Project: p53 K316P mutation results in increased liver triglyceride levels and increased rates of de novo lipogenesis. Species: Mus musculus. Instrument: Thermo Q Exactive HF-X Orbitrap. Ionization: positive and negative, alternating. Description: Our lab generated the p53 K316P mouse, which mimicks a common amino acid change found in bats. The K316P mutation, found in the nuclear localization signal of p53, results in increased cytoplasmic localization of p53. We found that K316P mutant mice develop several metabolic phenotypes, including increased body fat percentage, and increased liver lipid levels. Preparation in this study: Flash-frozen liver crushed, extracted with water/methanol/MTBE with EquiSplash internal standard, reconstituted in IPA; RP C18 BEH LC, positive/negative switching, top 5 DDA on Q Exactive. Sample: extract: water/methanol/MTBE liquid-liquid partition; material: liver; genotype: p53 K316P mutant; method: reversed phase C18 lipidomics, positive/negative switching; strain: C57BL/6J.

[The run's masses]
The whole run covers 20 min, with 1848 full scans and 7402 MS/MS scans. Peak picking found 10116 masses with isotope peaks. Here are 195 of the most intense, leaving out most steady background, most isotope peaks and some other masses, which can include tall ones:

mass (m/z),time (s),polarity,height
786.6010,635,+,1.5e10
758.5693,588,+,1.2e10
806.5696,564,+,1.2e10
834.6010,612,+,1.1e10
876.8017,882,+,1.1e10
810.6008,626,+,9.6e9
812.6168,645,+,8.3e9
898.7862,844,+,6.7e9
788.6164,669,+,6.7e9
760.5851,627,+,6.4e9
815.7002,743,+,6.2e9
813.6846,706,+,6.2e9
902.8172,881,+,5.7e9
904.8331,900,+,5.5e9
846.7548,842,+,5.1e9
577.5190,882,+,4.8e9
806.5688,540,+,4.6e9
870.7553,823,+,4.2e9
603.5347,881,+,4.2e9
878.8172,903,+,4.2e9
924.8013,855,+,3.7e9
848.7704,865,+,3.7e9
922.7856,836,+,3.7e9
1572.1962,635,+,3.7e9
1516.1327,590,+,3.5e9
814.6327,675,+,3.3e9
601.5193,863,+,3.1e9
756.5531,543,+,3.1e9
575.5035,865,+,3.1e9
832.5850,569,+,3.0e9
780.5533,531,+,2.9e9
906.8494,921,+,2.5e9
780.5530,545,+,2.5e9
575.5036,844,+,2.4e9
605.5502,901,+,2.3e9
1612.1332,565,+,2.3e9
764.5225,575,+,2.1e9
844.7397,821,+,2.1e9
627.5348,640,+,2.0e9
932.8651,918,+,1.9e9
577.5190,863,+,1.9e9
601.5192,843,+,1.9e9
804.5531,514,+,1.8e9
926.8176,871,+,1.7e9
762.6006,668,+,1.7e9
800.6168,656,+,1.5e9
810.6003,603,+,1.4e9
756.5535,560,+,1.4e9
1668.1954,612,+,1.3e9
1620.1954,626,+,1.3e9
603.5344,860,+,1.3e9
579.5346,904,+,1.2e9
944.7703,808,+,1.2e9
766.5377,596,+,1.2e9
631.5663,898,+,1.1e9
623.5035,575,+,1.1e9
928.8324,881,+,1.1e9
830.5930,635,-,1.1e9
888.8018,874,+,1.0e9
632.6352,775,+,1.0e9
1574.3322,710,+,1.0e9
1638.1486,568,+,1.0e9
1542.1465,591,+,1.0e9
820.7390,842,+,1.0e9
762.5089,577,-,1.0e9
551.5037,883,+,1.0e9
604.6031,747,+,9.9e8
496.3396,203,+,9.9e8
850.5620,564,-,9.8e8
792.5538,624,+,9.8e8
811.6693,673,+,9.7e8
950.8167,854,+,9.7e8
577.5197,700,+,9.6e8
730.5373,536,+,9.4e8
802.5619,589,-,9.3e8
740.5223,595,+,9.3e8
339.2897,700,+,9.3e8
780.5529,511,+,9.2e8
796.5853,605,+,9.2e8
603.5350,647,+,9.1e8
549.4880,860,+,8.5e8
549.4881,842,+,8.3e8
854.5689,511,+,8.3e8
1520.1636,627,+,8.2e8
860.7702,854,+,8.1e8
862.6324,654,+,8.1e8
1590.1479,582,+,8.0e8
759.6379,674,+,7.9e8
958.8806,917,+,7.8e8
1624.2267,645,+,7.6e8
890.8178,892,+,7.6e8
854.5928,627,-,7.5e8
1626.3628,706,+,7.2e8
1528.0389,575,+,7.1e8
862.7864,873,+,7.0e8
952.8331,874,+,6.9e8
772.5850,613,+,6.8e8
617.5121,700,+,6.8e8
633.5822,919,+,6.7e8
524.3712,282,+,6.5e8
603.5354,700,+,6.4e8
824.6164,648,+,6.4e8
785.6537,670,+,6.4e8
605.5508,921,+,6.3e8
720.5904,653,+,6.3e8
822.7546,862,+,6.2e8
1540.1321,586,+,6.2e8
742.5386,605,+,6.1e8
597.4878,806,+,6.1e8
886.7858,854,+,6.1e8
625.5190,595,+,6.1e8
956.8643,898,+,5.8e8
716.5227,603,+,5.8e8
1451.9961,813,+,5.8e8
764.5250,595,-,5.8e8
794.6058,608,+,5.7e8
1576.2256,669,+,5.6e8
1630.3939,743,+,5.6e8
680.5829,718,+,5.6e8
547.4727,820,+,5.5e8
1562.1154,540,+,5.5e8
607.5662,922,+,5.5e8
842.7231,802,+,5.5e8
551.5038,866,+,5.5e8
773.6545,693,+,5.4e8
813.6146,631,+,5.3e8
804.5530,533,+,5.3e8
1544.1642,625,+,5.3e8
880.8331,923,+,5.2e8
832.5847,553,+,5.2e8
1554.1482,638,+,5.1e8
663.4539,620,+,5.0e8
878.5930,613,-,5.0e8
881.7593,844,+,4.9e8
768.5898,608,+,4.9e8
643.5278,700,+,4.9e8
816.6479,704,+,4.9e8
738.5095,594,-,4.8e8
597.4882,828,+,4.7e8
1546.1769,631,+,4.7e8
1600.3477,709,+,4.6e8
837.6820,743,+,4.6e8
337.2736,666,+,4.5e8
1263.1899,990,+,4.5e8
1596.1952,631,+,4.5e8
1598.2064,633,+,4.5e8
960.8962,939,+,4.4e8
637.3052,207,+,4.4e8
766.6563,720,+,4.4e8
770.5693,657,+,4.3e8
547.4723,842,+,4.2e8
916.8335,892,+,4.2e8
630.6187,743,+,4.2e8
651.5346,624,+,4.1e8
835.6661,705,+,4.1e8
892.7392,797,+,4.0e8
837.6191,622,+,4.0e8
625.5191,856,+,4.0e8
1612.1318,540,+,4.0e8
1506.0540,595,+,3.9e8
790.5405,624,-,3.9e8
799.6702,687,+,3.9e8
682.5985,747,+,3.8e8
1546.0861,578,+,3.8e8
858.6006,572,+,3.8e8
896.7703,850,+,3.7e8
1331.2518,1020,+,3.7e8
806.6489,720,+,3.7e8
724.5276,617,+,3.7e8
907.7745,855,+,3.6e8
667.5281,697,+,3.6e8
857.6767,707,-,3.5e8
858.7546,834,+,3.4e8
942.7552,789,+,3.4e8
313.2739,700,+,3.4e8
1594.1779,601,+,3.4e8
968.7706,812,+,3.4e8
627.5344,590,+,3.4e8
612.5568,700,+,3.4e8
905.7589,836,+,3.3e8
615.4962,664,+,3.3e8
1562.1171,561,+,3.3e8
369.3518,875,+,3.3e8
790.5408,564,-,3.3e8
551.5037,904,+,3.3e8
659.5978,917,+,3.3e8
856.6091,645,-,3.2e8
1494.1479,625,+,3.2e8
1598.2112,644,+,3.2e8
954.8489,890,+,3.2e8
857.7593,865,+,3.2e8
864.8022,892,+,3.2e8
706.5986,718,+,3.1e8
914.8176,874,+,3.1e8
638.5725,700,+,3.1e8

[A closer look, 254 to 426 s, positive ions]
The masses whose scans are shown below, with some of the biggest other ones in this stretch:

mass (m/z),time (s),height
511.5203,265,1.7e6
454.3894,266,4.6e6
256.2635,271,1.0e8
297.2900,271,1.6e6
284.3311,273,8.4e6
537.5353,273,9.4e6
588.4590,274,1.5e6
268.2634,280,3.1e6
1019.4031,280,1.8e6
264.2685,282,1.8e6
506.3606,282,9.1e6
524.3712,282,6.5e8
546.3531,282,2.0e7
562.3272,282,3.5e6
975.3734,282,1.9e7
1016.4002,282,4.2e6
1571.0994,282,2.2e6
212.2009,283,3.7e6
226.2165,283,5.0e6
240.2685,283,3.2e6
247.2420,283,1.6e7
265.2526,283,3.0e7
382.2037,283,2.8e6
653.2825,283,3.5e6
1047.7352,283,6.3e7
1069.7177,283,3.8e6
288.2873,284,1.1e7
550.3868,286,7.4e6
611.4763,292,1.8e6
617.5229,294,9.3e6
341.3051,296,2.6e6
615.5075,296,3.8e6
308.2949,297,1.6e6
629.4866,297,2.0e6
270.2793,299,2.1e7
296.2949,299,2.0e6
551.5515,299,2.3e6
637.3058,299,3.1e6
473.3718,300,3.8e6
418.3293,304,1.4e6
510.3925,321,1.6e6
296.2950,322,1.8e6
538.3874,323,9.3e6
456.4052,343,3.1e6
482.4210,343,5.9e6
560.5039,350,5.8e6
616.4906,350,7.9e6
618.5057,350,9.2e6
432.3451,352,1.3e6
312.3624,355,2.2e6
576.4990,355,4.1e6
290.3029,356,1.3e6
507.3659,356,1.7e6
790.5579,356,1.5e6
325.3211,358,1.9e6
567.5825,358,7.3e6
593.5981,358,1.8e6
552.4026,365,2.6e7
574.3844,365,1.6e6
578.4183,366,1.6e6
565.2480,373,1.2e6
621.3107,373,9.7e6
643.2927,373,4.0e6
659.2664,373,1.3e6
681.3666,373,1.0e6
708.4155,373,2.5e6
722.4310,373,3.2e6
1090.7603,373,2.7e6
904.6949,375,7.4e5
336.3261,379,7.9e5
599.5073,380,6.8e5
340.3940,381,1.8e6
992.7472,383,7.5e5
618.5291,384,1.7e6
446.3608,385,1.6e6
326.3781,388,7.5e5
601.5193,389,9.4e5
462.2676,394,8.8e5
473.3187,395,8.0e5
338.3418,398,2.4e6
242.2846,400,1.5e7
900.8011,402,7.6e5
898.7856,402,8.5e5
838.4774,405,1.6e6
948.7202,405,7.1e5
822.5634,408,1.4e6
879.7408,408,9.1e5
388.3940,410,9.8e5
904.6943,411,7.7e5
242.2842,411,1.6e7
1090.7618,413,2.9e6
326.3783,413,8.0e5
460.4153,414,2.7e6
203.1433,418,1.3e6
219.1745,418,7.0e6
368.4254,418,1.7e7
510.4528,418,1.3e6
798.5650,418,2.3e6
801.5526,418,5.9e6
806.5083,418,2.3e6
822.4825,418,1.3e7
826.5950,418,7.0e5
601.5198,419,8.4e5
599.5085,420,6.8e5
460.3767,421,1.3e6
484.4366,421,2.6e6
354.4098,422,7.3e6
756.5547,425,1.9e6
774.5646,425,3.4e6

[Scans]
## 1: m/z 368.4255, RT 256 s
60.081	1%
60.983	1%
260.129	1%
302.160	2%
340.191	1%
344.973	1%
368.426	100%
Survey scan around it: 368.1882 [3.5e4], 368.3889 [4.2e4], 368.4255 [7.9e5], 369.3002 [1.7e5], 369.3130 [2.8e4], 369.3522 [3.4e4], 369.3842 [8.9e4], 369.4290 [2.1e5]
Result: Ion formula probably C25H54N+. A better scan would help confirm this.

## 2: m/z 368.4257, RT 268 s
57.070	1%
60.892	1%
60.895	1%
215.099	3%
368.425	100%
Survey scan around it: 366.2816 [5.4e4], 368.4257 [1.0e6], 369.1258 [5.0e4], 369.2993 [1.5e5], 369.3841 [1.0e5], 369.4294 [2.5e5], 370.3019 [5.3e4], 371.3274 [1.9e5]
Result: Ion formula probably C25H54N+.

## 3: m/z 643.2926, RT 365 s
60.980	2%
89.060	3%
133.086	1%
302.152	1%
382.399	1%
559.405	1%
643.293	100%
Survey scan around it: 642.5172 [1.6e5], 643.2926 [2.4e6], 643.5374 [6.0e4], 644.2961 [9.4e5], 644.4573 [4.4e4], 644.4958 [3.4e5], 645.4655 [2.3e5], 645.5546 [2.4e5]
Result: C33H50NaO7P2+; most likely C33H50O7P2 as [M+Na]+. No structure assigned. Estimated probability 0.89. Class: Benzene and substituted derivatives. Another ion of the same compound would help confirm this.
Fragment ions:
  643.293: C33H50NaO7P2+ precursor
  302.152: C18H22O4+•

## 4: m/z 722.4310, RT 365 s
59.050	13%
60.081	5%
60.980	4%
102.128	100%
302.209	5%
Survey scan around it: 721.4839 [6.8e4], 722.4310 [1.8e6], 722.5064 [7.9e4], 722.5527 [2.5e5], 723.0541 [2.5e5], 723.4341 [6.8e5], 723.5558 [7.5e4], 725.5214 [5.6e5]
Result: Fragments with one fitting formula: 102.128 C6H16N+, 60.081 C3H10N+, 59.050 C3H7O+.

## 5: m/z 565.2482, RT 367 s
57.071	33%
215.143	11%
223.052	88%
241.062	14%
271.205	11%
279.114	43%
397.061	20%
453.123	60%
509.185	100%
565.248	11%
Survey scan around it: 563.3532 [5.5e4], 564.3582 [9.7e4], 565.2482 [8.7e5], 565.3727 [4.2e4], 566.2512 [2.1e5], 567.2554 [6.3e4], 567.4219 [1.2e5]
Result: Ion formula probably C29H43O7P2+. Estimated probability 0.58.
Fragment ions:
  565.248: C29H43O7P2+ precursor
  509.185: C25H35O7P2+
  453.123: C21H27O7P2+
  397.061: C17H19O7P2+
  279.114: C8H25O6P2+
  215.143: C15H19O+
  57.071: C4H9+

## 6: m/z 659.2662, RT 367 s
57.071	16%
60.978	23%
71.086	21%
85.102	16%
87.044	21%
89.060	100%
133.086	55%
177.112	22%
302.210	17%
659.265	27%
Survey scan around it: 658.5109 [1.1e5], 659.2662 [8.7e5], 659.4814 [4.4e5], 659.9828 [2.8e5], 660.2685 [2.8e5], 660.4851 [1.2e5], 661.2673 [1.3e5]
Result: Comes out with scan 3, and the two masses fit one molecule, C33H50O7P2, as [M+Na]+ there and [M+K]+ here. So this ion is probably C33H50KO7P2+.
Fragment ions:
  659.265: C33H50KO7P2+ precursor
  87.044: C4H7O2+
  85.102: C6H13+
  71.086: C5H11+
  57.071: C4H9+

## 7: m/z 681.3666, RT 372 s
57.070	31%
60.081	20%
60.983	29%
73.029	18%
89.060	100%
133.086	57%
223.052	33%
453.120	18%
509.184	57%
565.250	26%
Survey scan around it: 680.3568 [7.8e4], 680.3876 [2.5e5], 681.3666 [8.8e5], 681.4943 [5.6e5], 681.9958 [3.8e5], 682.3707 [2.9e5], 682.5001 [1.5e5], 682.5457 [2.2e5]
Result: Fragments with one fitting formula: 89.060 C4H9O2+, 73.029 C3H5O2+, 60.081 C3H10N+, 57.070 C4H9+. Possible markers: 89.060 (polyethylene glycol unit). The spectrum may be mixed.

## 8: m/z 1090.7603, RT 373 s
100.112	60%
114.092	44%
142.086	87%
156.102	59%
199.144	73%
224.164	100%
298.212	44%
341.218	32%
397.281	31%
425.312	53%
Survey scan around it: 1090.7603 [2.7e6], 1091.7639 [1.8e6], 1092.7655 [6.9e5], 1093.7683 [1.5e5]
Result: C55H100N11O11+; most likely C55H99N11O11 as [M+H]+. No structure assigned. Estimated probability 0.78.
Fragment ions:
  298.212: C11H24N9O+
  224.164: C13H22NO2+
  199.144: C10H19N2O2+
  156.102: C8H14NO2+
  142.086: C7H12NO2+
  114.092: C6H12NO+
  100.112: C6H14N+
Structure candidates for C55H99N11O11 [M+H]+, most likely first:
  0.17 CCC1NC(=O)CN(C)C(=O)C(C(C)C)N(C)C(=O)C(CC(C)C)N(C)C(=O)C(CC(C)C)N(C)C(=O)C(C)NC(=O)C(C)NC(=O)C(CC(C)C)N(C)C(=O)C(C(C)C)NC(=O)C(CC(C)C)N(C)C(=O)CN(C)C1=O
  0.83 not listed

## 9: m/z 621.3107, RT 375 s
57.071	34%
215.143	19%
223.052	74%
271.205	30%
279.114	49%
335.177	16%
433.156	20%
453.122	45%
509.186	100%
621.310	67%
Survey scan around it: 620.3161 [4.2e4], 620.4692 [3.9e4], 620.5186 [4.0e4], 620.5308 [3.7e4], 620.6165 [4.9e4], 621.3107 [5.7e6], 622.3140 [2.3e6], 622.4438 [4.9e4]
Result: Appears at about the same time as scan 3, and the two masses fit one molecule, C33H50O7P2, as [M+Na]+ there and [M+H]+ here. So this ion is probably C33H51O7P2+.
Fragment ions:
  621.310: C33H51O7P2+ precursor
  509.186: C25H35O7P2+
  433.156: C19H31O7P2+
  335.177: C12H33O6P2+
  279.114: C8H25O6P2+
  223.052: C11H12O3P+
  57.071: C4H9+

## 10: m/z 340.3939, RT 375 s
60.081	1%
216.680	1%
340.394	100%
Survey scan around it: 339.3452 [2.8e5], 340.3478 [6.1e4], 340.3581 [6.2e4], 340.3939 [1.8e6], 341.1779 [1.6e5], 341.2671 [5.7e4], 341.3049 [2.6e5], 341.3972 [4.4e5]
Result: Ion formula probably C23H50N+. A better scan would help confirm this.

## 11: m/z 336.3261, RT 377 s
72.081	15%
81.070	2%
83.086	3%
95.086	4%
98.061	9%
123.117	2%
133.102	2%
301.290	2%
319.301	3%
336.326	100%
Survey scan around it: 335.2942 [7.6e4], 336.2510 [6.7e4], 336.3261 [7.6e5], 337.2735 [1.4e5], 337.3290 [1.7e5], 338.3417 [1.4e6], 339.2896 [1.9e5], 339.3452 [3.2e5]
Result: C22H42NO+; most likely C22H41NO as [M+H]+. No structure assigned. Estimated probability 0.89. Class: Pyrrolidines.
Fragment ions:
  336.326: C22H42NO+ precursor
  319.301: C22H39O+
  301.290: C22H37+
  133.102: C10H13+
  123.117: C9H15+
  98.061: C5H8NO+
  95.086: C7H11+
  83.086: C6H11+
  81.070: C6H9+
  72.081: C4H10N+

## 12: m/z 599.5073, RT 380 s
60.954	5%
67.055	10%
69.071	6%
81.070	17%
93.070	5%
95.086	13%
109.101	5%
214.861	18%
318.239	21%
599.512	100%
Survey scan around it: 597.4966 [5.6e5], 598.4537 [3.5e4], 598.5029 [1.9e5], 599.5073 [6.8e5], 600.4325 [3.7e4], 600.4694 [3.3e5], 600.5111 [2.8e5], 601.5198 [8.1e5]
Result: Fragments with one fitting formula: 109.101 C8H13+, 95.086 C7H11+, 93.070 C7H9+, 81.070 C6H9+, 69.071 C5H9+, 67.055 C5H7+.

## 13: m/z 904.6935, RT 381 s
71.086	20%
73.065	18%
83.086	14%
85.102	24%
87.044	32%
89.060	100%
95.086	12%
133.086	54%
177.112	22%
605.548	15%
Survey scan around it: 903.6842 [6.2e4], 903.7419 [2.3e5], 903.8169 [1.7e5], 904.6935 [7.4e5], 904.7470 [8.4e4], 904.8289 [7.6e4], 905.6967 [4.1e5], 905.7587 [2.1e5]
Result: C46H98NO15+; most likely C46H94O15 as [M+NH4]+. No structure assigned. Estimated probability 0.89. Class: Organooxygen compounds.
Fragment ions:
  177.112: C8H17O4+
  133.086: C6H13O3+
  95.086: C7H11+
  89.060: C4H9O2+
  87.044: C4H7O2+
  85.102: C6H13+
  83.086: C6H11+
  73.065: C4H9O+
  71.086: C5H11+
Structure candidates for C46H94O15 [M+NH4]+, most likely first:
  0.49 CCCCCCCCCCCCCCCCCCOCCOCCOCCOCCOCCOCCOCCOCCOCCOCCOCCOCCOCCOCCO
  0.51 not listed

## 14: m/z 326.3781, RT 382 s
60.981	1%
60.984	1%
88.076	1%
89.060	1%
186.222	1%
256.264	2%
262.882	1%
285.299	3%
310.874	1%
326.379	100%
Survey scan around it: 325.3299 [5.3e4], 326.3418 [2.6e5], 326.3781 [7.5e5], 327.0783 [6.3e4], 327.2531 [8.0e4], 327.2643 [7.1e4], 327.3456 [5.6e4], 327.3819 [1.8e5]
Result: Ion formula probably C22H48N+. A better scan would help confirm this.

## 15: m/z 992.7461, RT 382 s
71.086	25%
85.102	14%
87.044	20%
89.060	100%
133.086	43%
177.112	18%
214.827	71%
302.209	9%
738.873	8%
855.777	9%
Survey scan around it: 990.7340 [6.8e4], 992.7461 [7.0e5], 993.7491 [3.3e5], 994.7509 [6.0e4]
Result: Tentatively CCCCCCCCCCCCCCCCCCOCCOCCOCCOCCOCCOCCOCCOCCOCCOCCOCCOCCOCCOCCOCCOCCO or a related isomer (C50H102O17, [M+NH4]+). Estimated probability 0.51.
Fragment ions:
  177.112: C8H17O4+
  133.086: C6H13O3+
  89.060: C4H9O2+
  87.044: C4H7O2+
  85.102: C6H13+
  71.086: C5H11+
Structure candidates for C50H102O17 [M+NH4]+, most likely first:
  0.40 CCCCCCCCCCCCCCCCCCOCCOCCOCCOCCOCCOCCOCCOCCOCCOCCOCCOCCOCCOCCOCCOCCO
  0.07 CC(C)CCCCCCCCCCCCCCCOCCOCCOCCOCCOCCOCCOCCOCCOCCOCCOCCOCCOCCOCCOCCOCCO
  0.53 not listed

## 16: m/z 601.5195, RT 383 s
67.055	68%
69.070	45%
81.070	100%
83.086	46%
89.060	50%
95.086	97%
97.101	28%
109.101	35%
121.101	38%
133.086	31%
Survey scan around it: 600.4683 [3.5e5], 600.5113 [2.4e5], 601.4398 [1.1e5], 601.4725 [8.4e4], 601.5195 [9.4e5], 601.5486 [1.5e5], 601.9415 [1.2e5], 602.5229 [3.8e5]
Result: Ion formula probably C39H69O4+.
Fragment ions:
  121.101: C9H13+
  109.101: C8H13+
  97.101: C7H13+
  95.086: C7H11+
  83.086: C6H11+
  81.070: C6H9+
  69.070: C5H9+
  67.055: C5H7+

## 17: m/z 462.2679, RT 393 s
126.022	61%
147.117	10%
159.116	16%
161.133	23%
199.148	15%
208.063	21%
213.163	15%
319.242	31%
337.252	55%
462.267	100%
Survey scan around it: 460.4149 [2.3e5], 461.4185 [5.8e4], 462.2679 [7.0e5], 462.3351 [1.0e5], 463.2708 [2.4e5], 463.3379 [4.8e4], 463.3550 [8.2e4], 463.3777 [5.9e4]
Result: Ion formula probably C26H40NO4S+.

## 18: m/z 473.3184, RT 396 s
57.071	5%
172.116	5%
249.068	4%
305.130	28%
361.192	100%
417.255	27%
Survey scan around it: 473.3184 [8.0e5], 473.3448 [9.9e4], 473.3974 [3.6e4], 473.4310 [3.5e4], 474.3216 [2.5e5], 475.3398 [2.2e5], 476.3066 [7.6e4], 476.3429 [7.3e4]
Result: Ion formula probably C29H46O3P+.

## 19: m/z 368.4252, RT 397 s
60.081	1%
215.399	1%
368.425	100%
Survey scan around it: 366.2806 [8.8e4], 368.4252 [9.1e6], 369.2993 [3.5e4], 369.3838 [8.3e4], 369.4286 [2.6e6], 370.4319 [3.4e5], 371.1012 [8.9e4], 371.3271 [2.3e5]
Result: Ion formula probably C25H54N+. A better scan would help confirm this.

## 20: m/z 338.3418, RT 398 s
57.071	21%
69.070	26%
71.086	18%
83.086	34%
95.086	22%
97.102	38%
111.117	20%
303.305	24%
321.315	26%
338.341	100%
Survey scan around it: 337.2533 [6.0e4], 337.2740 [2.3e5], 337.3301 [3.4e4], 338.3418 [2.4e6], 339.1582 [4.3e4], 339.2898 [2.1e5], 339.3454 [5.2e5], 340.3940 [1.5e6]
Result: C22H44NO+; most likely C22H43NO as [M+H]+. No structure assigned. Estimated probability 0.96. Class: Fatty Acyls.
Fragment ions:
  338.341: C22H44NO+ precursor
  321.315: C22H41O+
  303.305: C22H39+
  111.117: C8H15+
  97.102: C7H13+
  95.086: C7H11+
  83.086: C6H11+
  71.086: C5H11+
  69.070: C5H9+
  57.071: C4H9+

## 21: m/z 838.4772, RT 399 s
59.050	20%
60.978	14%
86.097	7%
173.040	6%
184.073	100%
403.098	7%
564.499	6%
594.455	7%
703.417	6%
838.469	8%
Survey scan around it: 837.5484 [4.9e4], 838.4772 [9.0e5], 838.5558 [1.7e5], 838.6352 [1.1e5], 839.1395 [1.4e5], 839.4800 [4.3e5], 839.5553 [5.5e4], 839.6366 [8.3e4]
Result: Fragments with one fitting formula: 86.097 C5H12N+, 59.050 C3H7O+.

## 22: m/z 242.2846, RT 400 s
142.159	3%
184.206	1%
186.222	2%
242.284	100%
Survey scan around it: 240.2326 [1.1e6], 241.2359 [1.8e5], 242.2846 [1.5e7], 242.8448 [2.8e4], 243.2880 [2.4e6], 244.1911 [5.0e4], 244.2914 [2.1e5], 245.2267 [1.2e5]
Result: [M]+ of C16H36N; probably Tetrabutylammonium, CCCC[N+](CCCC)(CCCC)CCCC or a near isomer. Estimated probability 0.88. Class: Organonitrogen compounds.
Fragment ions:
  242.284: C16H36N+ precursor
  186.222: C12H28N+
  184.206: C12H26N+
  142.159: C9H20N+
Structure candidates for C16H36N [M]+, most likely first:
  0.48 Tetrabutylammonium, CCCC[N+](CCCC)(CCCC)CCCC
  0.52 not listed

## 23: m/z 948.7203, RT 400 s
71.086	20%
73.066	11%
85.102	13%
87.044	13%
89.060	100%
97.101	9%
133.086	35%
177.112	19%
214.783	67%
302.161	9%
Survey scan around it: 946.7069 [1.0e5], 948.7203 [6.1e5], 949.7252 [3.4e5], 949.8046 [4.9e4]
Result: C48H102NO16+; most likely C48H98O16 as [M+NH4]+. No structure assigned. Estimated probability 0.75.
Fragment ions:
  302.161: C14H24NO6+
  177.112: C8H17O4+
  133.086: C6H13O3+
  97.101: C7H13+
  89.060: C4H9O2+
  87.044: C4H7O2+
  85.102: C6H13+
  73.066: C4H9O+
  71.086: C5H11+
Structure candidates for C48H98O16 [M+NH4]+, most likely first:
  0.46 CCCCCCCCCCCCCCCCCCOCCOCCOCCOCCOCCOCCOCCOCCOCCOCCOCCOCCOCCOCCOCCO
  0.54 not listed

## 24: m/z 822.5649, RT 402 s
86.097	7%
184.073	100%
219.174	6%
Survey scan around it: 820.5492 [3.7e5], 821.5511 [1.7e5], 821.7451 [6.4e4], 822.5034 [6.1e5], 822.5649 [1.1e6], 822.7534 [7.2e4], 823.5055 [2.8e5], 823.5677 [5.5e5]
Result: C46H81NO9P+; most likely C46H80NO9P as [M+H]+. No structure assigned. Estimated probability 0.87. Class: Glycerophospholipids.
Fragment ions:
  219.174: C15H23O+
  184.073: C5H15NO4P+
  86.097: C5H12N+

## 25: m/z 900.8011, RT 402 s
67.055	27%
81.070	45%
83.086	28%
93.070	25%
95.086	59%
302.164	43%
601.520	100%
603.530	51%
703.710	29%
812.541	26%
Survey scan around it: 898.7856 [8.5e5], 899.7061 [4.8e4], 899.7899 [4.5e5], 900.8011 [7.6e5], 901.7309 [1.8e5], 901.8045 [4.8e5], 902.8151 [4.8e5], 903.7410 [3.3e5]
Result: Ion formula probably C57H106NO6+.
Fragment ions:
  601.520: C39H69O4+
  95.086: C7H11+
  93.070: C7H9+
  83.086: C6H11+
  81.070: C6H9+
  67.055: C5H7+

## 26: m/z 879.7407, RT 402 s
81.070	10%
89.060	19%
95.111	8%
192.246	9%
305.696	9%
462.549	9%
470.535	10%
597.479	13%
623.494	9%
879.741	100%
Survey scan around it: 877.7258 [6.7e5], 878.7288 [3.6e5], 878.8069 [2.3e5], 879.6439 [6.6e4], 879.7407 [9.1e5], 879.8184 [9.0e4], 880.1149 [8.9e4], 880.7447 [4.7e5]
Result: The ion is C55H100NaO6+. A better scan would help confirm this.

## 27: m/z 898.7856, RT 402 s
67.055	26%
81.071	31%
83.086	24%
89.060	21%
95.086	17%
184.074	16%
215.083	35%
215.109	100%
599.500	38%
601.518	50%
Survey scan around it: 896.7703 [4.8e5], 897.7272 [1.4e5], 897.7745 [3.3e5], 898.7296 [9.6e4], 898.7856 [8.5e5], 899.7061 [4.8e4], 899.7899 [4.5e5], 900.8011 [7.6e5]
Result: The ion is C57H104NO6+.

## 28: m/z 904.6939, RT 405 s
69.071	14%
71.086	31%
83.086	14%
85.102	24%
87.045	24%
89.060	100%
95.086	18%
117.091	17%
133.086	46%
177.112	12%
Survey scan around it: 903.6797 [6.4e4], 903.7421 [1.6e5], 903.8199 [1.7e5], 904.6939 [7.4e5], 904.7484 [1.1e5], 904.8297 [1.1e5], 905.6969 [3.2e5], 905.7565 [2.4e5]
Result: C46H98NO15+; most likely C46H94O15 as [M+NH4]+. No structure assigned. Estimated probability 0.93. Class: Organooxygen compounds.
Fragment ions:
  177.112: C8H17O4+
  133.086: C6H13O3+
  117.091: C6H13O2+
  95.086: C7H11+
  89.060: C4H9O2+
  87.045: C4H7O2+
  85.102: C6H13+
  83.086: C6H11+
  71.086: C5H11+
  69.071: C5H9+
Structure candidates for C46H94O15 [M+NH4]+, most likely first:
  0.49 CCCCCCCCCCCCCCCCCCOCCOCCOCCOCCOCCOCCOCCOCCOCCOCCOCCOCCOCCOCCO
  0.51 not listed

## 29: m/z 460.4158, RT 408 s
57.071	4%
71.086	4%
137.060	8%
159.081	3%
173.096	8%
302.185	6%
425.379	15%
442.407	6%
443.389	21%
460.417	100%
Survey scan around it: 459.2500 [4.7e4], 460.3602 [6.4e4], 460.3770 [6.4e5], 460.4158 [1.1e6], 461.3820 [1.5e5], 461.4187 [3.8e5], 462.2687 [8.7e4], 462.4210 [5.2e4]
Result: The ion is C30H54NO2+. Estimated probability 0.94.
Fragment ions:
  460.417: C30H54NO2+ precursor
  443.389: C30H51O2+
  442.407: C30H52NO+
  425.379: C30H49O+
  173.096: C12H13O+
  159.081: C11H11O+
  137.060: C8H9O2+
  71.086: C5H11+
  57.071: C4H9+

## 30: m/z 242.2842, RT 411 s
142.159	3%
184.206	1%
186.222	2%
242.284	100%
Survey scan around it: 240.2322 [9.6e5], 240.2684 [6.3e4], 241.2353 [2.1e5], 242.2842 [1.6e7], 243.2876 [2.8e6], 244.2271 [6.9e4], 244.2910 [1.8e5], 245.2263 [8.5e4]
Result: [M]+ of C16H36N; probably Tetrabutylammonium, CCCC[N+](CCCC)(CCCC)CCCC or a near isomer. Estimated probability 0.88. Class: Organonitrogen compounds.
Fragment ions:
  242.284: C16H36N+ precursor
  186.222: C12H28N+
  184.206: C12H26N+
  142.159: C9H20N+
Structure candidates for C16H36N [M]+, most likely first:
  0.48 Tetrabutylammonium, CCCC[N+](CCCC)(CCCC)CCCC
  0.52 not listed

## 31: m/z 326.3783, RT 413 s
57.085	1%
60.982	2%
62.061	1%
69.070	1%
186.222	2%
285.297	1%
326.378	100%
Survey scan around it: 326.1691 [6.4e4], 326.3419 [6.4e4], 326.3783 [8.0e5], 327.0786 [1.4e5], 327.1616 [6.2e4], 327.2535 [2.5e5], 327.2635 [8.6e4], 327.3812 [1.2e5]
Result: Ion formula probably C22H48N+.

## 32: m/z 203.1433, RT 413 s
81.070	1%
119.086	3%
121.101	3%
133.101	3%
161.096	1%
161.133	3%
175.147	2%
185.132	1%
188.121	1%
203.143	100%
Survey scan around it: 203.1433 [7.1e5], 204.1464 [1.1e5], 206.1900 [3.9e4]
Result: The ion is C14H19O+. Estimated probability 0.99.
Fragment ions:
  203.143: C14H19O+ precursor
  188.121: C13H16O+•
  185.132: C14H17+
  161.133: C12H17+
  161.096: C11H13O+
  133.101: C10H13+
  121.101: C9H13+
  119.086: C9H11+
  81.070: C6H9+

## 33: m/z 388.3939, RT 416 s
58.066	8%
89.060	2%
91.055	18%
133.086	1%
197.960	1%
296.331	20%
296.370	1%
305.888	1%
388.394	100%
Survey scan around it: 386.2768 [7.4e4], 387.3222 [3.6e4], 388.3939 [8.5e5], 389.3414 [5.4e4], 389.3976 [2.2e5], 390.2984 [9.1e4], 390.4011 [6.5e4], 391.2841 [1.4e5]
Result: The ion is C27H50N+. Estimated probability 1.00. Class: Benzene and substituted derivatives.
Fragment ions:
  388.394: C27H50N+ precursor
  296.331: C20H42N+
  91.055: C7H7+
  58.066: C3H8N+

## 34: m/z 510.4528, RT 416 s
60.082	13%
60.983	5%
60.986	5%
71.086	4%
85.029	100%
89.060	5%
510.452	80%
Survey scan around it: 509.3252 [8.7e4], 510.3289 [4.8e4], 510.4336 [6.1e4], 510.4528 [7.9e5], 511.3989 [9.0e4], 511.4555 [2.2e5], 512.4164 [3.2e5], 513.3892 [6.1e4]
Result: The ion is C31H60NO4+. Estimated probability 0.98. Class: Fatty Acyls.
Fragment ions:
  510.452: C31H60NO4+ precursor
  85.029: C4H5O2+
  71.086: C5H11+
  60.082: C3H10N+

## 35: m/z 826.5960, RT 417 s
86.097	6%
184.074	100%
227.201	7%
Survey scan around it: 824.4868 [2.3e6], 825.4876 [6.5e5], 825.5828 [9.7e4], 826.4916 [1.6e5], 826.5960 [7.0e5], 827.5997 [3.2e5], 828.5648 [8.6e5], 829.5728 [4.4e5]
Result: Likely the lipid PC 38:4;O (C46H84NO9P, [M+H]+). Estimated probability 0.79.
Fragment ions:
  227.201: C14H27O2+
  184.074: C5H15NO4P+
  86.097: C5H12N+

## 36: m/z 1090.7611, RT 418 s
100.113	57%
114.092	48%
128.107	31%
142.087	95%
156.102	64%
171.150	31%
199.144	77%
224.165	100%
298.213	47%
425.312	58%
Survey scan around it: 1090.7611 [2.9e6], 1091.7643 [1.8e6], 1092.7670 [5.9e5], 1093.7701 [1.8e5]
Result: C55H100N11O11+; most likely C55H99N11O11 as [M+H]+. No structure assigned. Estimated probability 0.78.
Fragment ions:
  298.213: C15H28N3O3+
  224.165: C13H22NO2+
  199.144: C10H19N2O2+
  171.150: C9H19N2O+
  156.102: C8H14NO2+
  142.087: C7H12NO2+
  128.107: C7H14NO+
  114.092: C6H12NO+
  100.113: C6H14N+
Structure candidates for C55H99N11O11 [M+H]+, most likely first:
  0.17 CCC1NC(=O)CN(C)C(=O)C(C(C)C)N(C)C(=O)C(CC(C)C)N(C)C(=O)C(CC(C)C)N(C)C(=O)C(C)NC(=O)C(C)NC(=O)C(CC(C)C)N(C)C(=O)C(C(C)C)NC(=O)C(CC(C)C)N(C)C(=O)CN(C)C1=O
  0.83 not listed

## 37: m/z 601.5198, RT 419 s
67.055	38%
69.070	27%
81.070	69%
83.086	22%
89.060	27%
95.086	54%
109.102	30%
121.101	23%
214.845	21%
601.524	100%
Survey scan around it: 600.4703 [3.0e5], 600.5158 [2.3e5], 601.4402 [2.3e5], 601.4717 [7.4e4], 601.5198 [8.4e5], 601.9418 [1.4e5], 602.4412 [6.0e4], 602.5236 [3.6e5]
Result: C39H69O4+; most likely C39H70O5 as [M+H-H2O]+. No structure assigned. Estimated probability 0.88. Class: Glycerolipids.
Fragment ions:
  601.524: C39H69O4+ precursor
  121.101: C9H13+
  109.102: C8H13+
  95.086: C7H11+
  83.086: C6H11+
  81.070: C6H9+
  69.070: C5H9+
  67.055: C5H7+

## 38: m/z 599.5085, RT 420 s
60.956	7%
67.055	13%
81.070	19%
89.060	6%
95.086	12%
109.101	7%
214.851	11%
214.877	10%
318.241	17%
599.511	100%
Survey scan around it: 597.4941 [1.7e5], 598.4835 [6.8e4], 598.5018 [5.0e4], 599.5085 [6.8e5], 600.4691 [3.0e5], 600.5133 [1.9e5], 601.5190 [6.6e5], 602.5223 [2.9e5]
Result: Fragments with one fitting formula: 109.101 C8H13+, 95.086 C7H11+, 89.060 C4H9O2+, 81.070 C6H9+, 67.055 C5H7+. Possible markers: 89.060 (polyethylene glycol unit).

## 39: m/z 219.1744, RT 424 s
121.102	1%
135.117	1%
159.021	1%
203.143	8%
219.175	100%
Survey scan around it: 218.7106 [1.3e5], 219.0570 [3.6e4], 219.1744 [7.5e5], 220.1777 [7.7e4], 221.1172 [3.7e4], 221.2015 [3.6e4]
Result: The ion is C15H23O+. Estimated probability 1.00.
Fragment ions:
  219.175: C15H23O+ precursor
  203.143: C14H19O+
  135.117: C10H15+
  121.102: C9H13+
Structure candidates for C15H22O [M+H]+, most likely first:
  0.06 2-[1-methyl-2,4-bis(prop-1-en-2-yl)cyclohexyl]ethenone, C=C(C)C1CCC(C)(C=C=O)C(C(=C)C)C1
  0.05 CC=CC1CC=C2C(CCC(C)C2C=O)C1
  0.04 1-(3-methylbuta-1,3-dien-2-yloxy)adamantane, C=C(C)C(=C)OC12CC3CC(CC(C3)C1)C2
  0.85 not listed

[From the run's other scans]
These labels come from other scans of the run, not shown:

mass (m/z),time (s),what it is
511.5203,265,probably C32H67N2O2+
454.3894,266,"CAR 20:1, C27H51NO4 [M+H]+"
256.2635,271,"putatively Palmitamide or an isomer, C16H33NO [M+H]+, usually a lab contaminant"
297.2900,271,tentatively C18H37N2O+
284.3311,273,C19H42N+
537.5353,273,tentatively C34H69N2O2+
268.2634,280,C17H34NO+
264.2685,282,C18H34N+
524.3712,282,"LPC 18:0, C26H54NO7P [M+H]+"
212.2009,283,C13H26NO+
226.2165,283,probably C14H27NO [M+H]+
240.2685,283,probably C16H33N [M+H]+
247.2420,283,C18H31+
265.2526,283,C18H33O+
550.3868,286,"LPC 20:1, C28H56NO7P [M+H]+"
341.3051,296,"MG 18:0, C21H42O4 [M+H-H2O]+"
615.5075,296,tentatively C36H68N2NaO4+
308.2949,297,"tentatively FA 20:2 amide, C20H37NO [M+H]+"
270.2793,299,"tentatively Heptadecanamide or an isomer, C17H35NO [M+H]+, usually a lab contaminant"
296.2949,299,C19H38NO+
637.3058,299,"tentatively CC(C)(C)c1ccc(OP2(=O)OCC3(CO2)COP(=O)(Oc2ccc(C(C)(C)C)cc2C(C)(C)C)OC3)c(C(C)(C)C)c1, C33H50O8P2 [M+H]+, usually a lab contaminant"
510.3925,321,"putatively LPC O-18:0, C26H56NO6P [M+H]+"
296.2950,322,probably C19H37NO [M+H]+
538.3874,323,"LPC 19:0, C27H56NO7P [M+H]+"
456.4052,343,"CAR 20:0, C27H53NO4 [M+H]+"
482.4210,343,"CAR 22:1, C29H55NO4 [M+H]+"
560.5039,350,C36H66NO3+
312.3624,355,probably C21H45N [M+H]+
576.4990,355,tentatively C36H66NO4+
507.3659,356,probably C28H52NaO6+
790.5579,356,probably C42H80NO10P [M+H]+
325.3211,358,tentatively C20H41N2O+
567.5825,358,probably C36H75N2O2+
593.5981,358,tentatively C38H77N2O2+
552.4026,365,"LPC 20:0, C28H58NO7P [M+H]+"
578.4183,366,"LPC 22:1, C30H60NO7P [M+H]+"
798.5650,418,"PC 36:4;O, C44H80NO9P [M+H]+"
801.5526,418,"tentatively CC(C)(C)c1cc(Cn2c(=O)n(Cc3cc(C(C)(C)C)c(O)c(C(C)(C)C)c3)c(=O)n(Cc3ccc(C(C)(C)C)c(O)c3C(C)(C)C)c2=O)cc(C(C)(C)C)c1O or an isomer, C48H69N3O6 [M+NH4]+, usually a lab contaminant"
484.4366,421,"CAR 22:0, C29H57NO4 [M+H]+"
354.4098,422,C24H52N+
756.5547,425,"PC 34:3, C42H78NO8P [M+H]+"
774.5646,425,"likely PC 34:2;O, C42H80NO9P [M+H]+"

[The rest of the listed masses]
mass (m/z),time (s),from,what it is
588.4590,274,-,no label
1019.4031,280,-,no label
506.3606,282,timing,probably [M+H-H2O]+ of the molecule that gives 524.3712 (LPC 18:0)
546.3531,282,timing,probably [M+Na]+ of the molecule that gives 524.3712 (LPC 18:0)
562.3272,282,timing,probably [M+K]+ of the molecule that gives 524.3712 (LPC 18:0)
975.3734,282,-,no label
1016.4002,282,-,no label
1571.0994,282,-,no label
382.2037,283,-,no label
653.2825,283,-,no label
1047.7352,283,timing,probably [2M+H]+ of the molecule that gives 524.3712 (LPC 18:0)
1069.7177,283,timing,probably [2M+Na]+ of the molecule that gives 524.3712 (LPC 18:0)
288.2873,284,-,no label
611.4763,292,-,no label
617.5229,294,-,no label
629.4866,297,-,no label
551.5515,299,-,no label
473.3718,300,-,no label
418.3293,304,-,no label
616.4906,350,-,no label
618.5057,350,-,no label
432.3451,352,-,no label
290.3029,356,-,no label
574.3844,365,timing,probably [M+Na]+ of the molecule that gives 552.4026 (LPC 20:0)
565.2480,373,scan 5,tentatively C29H43O7P2+
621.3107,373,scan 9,probably C33H50O7P2 [M+H]+
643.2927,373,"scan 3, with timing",probably [M+Na]+ of the molecule that gives 621.3107 (C33H50O7P2)
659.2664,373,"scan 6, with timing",probably [M+K]+ of the molecule that gives 621.3107 (C33H50O7P2)
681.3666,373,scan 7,no label
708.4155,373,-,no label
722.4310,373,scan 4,no label
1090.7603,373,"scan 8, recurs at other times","probably C55H99N11O11 [M+H]+ (perhaps background, or a peak's tail)"
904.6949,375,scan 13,probably C46H94O15 [M+NH4]+
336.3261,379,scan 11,probably C22H41NO [M+H]+
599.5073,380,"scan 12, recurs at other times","no label (perhaps background, or a peak's tail)"
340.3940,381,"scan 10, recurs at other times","tentatively C23H50N+ (perhaps background, or a peak's tail)"
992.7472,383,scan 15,"tentatively CCCCCCCCCCCCCCCCCCOCCOCCOCCOCCOCCOCCOCCOCCOCCOCCOCCOCCOCCOCCOCCOCCO or an isomer, C50H102O17 [M+NH4]+, usually a lab contaminant"
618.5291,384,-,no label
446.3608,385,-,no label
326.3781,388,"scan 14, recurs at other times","tentatively C22H48N+ (perhaps background, or a peak's tail)"
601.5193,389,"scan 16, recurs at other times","tentatively C39H69O4+ (perhaps background, or a peak's tail)"
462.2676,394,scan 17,tentatively C26H40NO4S+
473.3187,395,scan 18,tentatively C29H46O3P+
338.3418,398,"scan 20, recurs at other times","probably C22H43NO [M+H]+ (perhaps background, or a peak's tail)"
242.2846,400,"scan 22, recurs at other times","likely Tetrabutylammonium or an isomer, C16H36N [M]+, usually a lab contaminant (perhaps background, or a peak's tail)"
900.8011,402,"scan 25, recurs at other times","tentatively C57H106NO6+ (perhaps background, or a peak's tail)"
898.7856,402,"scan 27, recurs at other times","probably C57H104NO6+ (perhaps background, or a peak's tail)"
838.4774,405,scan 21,no label
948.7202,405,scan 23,probably C48H98O16 [M+NH4]+
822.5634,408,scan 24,probably C46H80NO9P [M+H]+
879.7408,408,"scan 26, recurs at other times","probably C55H100NaO6+ (perhaps background, or a peak's tail)"
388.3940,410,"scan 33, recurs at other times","C27H50N+ (perhaps background, or a peak's tail)"
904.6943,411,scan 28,probably C46H94O15 [M+NH4]+
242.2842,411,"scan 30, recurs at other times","likely Tetrabutylammonium or an isomer, C16H36N [M]+, usually a lab contaminant (perhaps background, or a peak's tail)"
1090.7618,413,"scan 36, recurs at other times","probably C55H99N11O11 [M+H]+ (perhaps background, or a peak's tail)"
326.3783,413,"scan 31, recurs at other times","tentatively C22H48N+ (perhaps background, or a peak's tail)"
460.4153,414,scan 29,C30H54NO2+
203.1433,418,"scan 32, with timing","C14H19O+, probably an in-source fragment of the molecule that gives 219.1745 (C15H23O+)"
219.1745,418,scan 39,C15H23O+
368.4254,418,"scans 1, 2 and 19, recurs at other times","tentatively C25H54N+ (perhaps background, or a peak's tail)"
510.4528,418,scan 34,C31H60NO4+
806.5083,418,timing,"probably [M+Na]+ of the molecule that gives 801.5526 (C48H69N3O6), usually a lab contaminant"
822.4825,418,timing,"probably [M+K]+ of the molecule that gives 801.5526 (C48H69N3O6), usually a lab contaminant"
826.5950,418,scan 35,"likely PC 38:4;O, C46H84NO9P [M+H]+"
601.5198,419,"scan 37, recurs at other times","probably C39H70O5 [M+H-H2O]+ (perhaps background, or a peak's tail)"
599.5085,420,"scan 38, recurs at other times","no label (perhaps background, or a peak's tail)"
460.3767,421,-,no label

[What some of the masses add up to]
- At 282 s, 6 masses probably come from one molecule, LPC 18:0 (C26H54NO7P): 524.3712 [M+H]+, 546.3531 [M+Na]+, 562.3272 [M+K]+, 506.3606 [M+H-H2O]+, 1047.7352 [2M+H]+ and 1069.7177 [2M+Na]+.
- At 365 s, 2 masses probably come from one molecule, LPC 20:0 (C28H58NO7P): 552.4026 [M+H]+ and 574.3844 [M+Na]+.
- At 373 s, 3 masses probably come from one molecule, C33H50O7P2: 621.3107 [M+H]+, 643.2927 [M+Na]+ and 659.2664 [M+K]+.
- At 418 s, 3 masses probably come from one molecule, tentatively CC(C)(C)c1cc(Cn2c(=O)n(Cc3cc(C(C)(C)C)c(O)c(C(C)(C)C)c3)c(=O)n(Cc3ccc(C(C)(C)C)c(O)c3C(C)(C)C)c2=O)cc(C(C)(C)C)c1O or an isomer (C48H69N3O6), usually a lab contaminant: 801.5526 [M+NH4]+, 806.5083 [M+Na]+ and 822.4825 [M+K]+.